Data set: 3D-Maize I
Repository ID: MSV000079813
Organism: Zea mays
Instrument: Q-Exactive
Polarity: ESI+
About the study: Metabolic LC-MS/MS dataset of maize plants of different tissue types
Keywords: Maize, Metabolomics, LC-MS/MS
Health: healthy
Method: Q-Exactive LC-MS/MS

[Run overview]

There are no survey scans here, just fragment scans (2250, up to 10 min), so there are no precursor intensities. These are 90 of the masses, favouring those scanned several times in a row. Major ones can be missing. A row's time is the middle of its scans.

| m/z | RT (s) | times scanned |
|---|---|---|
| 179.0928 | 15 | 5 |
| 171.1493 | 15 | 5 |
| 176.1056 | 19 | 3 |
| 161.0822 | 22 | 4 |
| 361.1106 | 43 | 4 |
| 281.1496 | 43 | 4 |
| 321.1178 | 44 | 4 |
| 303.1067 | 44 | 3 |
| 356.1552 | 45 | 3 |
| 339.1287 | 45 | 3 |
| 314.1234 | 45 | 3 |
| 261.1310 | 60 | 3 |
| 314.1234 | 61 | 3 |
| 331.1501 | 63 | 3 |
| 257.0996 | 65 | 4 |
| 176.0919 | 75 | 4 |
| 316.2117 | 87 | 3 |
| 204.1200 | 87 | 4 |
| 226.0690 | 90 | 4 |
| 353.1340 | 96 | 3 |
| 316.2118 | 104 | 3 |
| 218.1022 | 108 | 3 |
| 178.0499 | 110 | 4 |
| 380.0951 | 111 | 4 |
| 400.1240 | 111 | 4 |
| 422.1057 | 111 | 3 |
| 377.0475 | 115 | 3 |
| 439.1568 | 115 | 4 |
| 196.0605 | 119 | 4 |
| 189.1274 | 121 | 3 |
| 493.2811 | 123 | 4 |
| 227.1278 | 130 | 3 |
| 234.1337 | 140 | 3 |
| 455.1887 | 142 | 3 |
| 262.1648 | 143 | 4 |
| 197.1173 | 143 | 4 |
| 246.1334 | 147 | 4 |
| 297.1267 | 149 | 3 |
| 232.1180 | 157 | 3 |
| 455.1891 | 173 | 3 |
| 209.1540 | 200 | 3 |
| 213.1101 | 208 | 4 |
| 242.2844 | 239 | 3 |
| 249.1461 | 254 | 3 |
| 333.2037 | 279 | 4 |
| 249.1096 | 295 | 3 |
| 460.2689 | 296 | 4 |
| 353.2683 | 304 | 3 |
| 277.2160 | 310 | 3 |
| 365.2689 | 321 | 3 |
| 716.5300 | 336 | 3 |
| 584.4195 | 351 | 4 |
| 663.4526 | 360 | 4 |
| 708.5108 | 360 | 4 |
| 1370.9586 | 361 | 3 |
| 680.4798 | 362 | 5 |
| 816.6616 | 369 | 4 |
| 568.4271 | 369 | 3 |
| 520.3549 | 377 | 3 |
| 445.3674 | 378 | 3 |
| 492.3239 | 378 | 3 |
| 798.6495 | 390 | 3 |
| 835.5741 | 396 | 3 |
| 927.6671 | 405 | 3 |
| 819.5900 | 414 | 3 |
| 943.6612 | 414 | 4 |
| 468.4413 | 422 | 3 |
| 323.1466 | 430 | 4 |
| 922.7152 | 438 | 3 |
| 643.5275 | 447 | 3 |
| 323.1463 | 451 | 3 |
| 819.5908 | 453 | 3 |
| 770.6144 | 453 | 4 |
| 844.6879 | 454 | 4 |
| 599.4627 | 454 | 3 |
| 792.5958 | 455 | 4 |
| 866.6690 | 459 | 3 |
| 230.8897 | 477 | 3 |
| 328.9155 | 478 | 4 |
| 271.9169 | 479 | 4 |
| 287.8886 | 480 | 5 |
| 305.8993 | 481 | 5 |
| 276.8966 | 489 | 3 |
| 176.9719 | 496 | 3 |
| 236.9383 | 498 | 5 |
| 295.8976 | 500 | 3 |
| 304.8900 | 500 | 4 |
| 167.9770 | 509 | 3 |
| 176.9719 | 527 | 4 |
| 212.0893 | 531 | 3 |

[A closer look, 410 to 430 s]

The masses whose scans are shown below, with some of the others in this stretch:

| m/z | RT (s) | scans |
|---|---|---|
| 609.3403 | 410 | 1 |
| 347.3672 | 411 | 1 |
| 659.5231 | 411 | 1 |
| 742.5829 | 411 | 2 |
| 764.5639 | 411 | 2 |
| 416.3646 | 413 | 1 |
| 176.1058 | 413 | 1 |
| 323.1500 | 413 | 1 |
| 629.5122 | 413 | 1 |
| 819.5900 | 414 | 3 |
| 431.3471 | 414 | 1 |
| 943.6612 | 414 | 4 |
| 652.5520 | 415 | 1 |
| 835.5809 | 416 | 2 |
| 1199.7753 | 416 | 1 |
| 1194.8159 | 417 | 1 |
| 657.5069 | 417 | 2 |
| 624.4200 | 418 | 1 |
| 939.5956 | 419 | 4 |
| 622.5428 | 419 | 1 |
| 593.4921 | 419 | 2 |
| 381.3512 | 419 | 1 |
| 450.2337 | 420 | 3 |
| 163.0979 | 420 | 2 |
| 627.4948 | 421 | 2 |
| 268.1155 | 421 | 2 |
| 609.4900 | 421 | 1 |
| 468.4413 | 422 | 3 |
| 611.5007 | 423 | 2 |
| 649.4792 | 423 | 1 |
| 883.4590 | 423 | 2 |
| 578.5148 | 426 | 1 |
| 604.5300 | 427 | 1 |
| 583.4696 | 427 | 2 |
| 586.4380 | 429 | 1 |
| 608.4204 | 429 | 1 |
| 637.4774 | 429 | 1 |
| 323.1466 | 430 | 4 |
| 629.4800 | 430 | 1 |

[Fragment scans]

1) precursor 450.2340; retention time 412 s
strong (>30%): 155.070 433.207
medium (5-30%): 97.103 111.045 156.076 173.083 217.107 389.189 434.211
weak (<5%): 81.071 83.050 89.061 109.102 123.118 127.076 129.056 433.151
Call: [M+NH4]+ of C20H32O10, probably 1,4,7,14,17,20-hexaoxacyclohexacosane-8,13,21,26-tetrone, O=C1CCCCC(=O)OCCOCCOC(=O)CCCCC(=O)OCCOCCO1. Likely class: Carboxylic acids and derivatives.
Possible structures for C20H32O10 [M+NH4]+ (probability):
- 1,4,7,14,17,20-hexaoxacyclohexacosane-8,13,21,26-tetrone, O=C1CCCCC(=O)OCCOCCOC(=O)CCCCC(=O)OCCOCCO1, p=73%
- not listed, p=27%

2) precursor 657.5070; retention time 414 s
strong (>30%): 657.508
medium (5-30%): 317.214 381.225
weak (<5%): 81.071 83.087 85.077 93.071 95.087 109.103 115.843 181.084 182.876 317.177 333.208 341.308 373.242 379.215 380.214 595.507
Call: Tentative composition C39H70NaO6+. This scan alone may not settle the call.

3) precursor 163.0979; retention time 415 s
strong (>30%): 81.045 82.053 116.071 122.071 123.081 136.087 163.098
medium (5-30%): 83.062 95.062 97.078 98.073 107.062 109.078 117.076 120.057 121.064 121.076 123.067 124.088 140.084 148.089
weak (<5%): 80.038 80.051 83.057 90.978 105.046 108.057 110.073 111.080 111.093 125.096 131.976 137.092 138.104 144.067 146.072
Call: Losses from the precursor: HCN to 136.087. Ion formula C8H11N4+; adduct and structure open. This scan alone may not settle the call.

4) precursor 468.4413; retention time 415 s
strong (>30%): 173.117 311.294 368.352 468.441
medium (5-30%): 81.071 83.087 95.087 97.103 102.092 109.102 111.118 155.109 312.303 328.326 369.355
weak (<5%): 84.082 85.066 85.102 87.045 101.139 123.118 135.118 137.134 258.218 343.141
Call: Tentative composition C29H58NO3+.
Possible structures for C29H57NO3 [M+H]+ (probability):
- CCCCCCCCCCCCCCCCCC(=O)OCCN1C(C)(C)CC(O)CC1(C)C, p=34%
- not listed, p=66%

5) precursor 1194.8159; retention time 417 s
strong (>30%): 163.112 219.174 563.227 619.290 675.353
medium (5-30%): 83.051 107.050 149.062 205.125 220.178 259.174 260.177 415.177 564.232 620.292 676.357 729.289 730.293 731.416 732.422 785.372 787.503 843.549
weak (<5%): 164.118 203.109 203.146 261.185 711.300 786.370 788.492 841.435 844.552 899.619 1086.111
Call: [M+NH4]+ of C73H108O12, probably Antioxidant 1010, CC(C)(C)c1cc(CCC(=O)OCC(COC(=O)CCc2cc(C(C)(C)C)c(O)c(C(C)(C)C)c2)(COC(=O)CCc2cc(C(C)(C)C)c(O)c(C(C)(C)C)c2)COC(=O)CCc2cc(C(C)(C)C)c(O)c(C(C)(C)C)c2)cc(C(C)(C)C)c1O. This ion alone may not settle the call.

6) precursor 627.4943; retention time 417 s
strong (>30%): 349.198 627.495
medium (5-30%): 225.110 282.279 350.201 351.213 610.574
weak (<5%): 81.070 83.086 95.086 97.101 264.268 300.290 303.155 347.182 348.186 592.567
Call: Formula candidates: C35H67N2O7+ 0.41. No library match.

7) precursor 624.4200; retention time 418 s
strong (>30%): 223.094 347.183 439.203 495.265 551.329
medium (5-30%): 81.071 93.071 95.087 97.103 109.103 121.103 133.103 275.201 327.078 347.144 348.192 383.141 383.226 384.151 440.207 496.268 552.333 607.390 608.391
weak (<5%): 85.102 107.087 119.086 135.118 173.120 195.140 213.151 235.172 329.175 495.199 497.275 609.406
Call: Tentative composition C38H59NO4P+. This ion alone may not settle the call.

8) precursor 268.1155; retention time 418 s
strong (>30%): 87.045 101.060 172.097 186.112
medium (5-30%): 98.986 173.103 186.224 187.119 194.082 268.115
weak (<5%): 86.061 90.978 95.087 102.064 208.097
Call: Ion C11H19NNaO5+, likely [M+Na]+ of C11H19NO5; structure open. Likely class: Carboxylic acids and derivatives. This ion alone may not settle the call.

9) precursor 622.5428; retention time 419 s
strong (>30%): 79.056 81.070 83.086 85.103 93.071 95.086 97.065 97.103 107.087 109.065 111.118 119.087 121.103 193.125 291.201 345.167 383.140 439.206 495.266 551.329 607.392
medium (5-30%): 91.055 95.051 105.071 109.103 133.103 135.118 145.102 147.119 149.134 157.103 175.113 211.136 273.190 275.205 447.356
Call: Tentative composition C38H72NO5+. This scan alone may not settle the call.

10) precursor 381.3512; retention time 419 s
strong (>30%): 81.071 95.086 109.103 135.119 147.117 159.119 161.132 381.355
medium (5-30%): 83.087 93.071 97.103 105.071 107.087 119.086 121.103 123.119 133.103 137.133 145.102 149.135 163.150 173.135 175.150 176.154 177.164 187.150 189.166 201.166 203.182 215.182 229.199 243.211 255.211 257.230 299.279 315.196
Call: Ion formula C28H45+; adduct and structure open. This scan alone may not settle the call.

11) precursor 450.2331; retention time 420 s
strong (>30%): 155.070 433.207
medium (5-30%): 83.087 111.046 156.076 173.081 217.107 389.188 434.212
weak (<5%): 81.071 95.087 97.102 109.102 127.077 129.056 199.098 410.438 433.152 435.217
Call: Losses from the precursor: NH3 to 433.207. [M+NH4]+ of C20H32O10, probably 1,4,7,14,17,20-hexaoxacyclohexacosane-8,13,21,26-tetrone, O=C1CCCCC(=O)OCCOCCOC(=O)CCCCC(=O)OCCOCCO1. Likely class: Carboxylic acids and derivatives.
Possible structures for C20H32O10 [M+NH4]+ (probability):
- 1,4,7,14,17,20-hexaoxacyclohexacosane-8,13,21,26-tetrone, O=C1CCCCC(=O)OCCOCCOC(=O)CCCCC(=O)OCCOCCO1, p=73%
- not listed, p=27%

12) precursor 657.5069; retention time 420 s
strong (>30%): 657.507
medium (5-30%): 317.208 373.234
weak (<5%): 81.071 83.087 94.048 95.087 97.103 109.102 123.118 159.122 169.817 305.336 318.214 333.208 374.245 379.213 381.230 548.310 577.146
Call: Tentative composition C39H70NaO6+.

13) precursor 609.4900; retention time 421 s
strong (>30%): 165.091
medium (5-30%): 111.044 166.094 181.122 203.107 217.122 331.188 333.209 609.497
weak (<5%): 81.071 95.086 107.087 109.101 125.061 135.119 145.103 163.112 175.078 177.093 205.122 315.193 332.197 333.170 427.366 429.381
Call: Tentative composition C40H65O4+. This scan alone may not settle the call.

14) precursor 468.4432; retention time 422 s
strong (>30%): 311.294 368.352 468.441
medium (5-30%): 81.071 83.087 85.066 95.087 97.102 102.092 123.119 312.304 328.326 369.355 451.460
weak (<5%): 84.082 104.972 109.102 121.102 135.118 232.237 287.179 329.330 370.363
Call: [M+H]+ of C29H57NO3; a weak lead is CCCCCCCCCCCCCCCCCC(=O)OCCN1C(C)(C)CC(O)CC1(C)C or something close to it. This scan alone may not settle the call.

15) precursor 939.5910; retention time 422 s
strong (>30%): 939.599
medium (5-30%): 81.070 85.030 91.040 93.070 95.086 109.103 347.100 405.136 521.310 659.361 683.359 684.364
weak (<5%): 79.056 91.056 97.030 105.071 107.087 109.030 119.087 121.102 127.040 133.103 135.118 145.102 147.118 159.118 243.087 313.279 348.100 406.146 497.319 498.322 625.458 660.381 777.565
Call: A weak lead: PI 42:6, C51H87O13P, [M+H]+. This scan alone may not settle the call.

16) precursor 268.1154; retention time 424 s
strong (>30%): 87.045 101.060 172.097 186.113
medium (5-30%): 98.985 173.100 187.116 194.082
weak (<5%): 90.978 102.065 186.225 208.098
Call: Ion C11H19NNaO5+, likely [M+Na]+ of C11H19NO5; structure open. Likely class: Carboxylic acids and derivatives. This ion alone may not settle the call.

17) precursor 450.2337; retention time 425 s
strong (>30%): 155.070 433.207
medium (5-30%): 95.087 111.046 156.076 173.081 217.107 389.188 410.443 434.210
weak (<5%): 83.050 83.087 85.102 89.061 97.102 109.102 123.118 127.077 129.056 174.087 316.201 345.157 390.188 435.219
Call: [M+NH4]+ of C20H32O10, probably 1,4,7,14,17,20-hexaoxacyclohexacosane-8,13,21,26-tetrone, O=C1CCCCC(=O)OCCOCCOC(=O)CCCCC(=O)OCCOCCO1. Likely class: Carboxylic acids and derivatives.
Possible structures for C20H32O10 [M+NH4]+ (probability):
- 1,4,7,14,17,20-hexaoxacyclohexacosane-8,13,21,26-tetrone, O=C1CCCCC(=O)OCCOCCOC(=O)CCCCC(=O)OCCOCCO1, p=73%
- not listed, p=27%

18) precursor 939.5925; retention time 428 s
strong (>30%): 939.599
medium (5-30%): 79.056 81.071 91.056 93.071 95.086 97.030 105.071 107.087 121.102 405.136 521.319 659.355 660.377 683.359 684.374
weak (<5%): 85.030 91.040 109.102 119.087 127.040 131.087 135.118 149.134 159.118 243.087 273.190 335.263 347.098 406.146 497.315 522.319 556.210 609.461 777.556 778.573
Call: Small ions: 135.118 C10H15+, 131.087 C10H11+, 121.102 C9H13+, 95.086 C7H11+, 81.071 C6H9+. Formula: undetermined. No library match.

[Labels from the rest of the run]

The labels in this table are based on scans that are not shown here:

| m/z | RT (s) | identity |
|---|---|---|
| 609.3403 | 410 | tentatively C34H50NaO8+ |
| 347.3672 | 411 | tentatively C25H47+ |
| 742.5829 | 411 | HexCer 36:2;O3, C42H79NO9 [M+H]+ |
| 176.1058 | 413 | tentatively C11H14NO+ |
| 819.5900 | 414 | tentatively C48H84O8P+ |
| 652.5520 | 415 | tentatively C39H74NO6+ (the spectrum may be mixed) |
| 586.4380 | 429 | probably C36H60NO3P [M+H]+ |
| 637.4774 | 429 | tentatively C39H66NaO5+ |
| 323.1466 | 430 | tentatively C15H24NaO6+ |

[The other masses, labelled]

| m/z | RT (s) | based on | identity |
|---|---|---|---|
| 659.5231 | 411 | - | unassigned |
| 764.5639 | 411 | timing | probably [M+Na]+ of the molecule that gives 742.5829 (HexCer 36:2;O3) |
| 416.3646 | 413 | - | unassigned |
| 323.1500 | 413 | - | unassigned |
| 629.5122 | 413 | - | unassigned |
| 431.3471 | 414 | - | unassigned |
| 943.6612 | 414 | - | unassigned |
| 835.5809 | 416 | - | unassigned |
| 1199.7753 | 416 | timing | probably [M+Na]+ of the molecule that gives 1194.8159 (likely Antioxidant 1010), usually a lab contaminant |
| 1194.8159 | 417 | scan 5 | likely Antioxidant 1010, C73H108O12 [M+NH4]+, usually a lab contaminant |
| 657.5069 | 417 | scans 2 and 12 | tentatively C39H70NaO6+ |
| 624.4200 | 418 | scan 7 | tentatively C38H59NO4P+ |
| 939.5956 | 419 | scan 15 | tentatively PI 42:6, C51H87O13P [M+H]+ |
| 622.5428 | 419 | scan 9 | tentatively C38H72NO5+ |
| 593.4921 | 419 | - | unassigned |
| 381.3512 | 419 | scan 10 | probably C28H45+ |
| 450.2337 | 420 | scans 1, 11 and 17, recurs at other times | likely 1,4,7,14,17,20-hexaoxacyclohexacosane-8,13,21,26-tetrone, C20H32O10 [M+NH4]+, usually a lab contaminant (perhaps background, or a peak's tail) |
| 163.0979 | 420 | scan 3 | probably C8H11N4+ |
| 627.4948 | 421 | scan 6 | unassigned |
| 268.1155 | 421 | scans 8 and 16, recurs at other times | probably C11H19NO5 [M+Na]+ (perhaps background, or a peak's tail) |
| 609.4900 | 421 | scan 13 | tentatively C40H65O4+ |
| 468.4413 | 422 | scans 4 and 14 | tentatively CCCCCCCCCCCCCCCCCC(=O)OCCN1C(C)(C)CC(O)CC1(C)C or an isomer, C29H57NO3 [M+H]+, usually a lab contaminant |
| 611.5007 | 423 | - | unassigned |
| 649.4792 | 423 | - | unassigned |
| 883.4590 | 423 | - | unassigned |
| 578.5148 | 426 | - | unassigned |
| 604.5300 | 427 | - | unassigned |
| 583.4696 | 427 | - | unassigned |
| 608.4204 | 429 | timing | probably [M+Na]+ of the molecule that gives 586.4380 (C36H60NO3P) |
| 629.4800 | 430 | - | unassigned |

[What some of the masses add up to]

- At 411 s, 2 masses probably come from one molecule, HexCer 36:2;O3 (C42H79NO9): 742.5829 [M+H]+ and 764.5639 [M+Na]+.
- At 417 s, 2 masses probably come from one molecule, likely Antioxidant 1010 (C73H108O12), usually a lab contaminant: 1194.8159 [M+NH4]+ and 1199.7753 [M+Na]+.
- At 429 s, 2 masses probably come from one molecule, C36H60NO3P: 586.4380 [M+H]+ and 608.4204 [M+Na]+.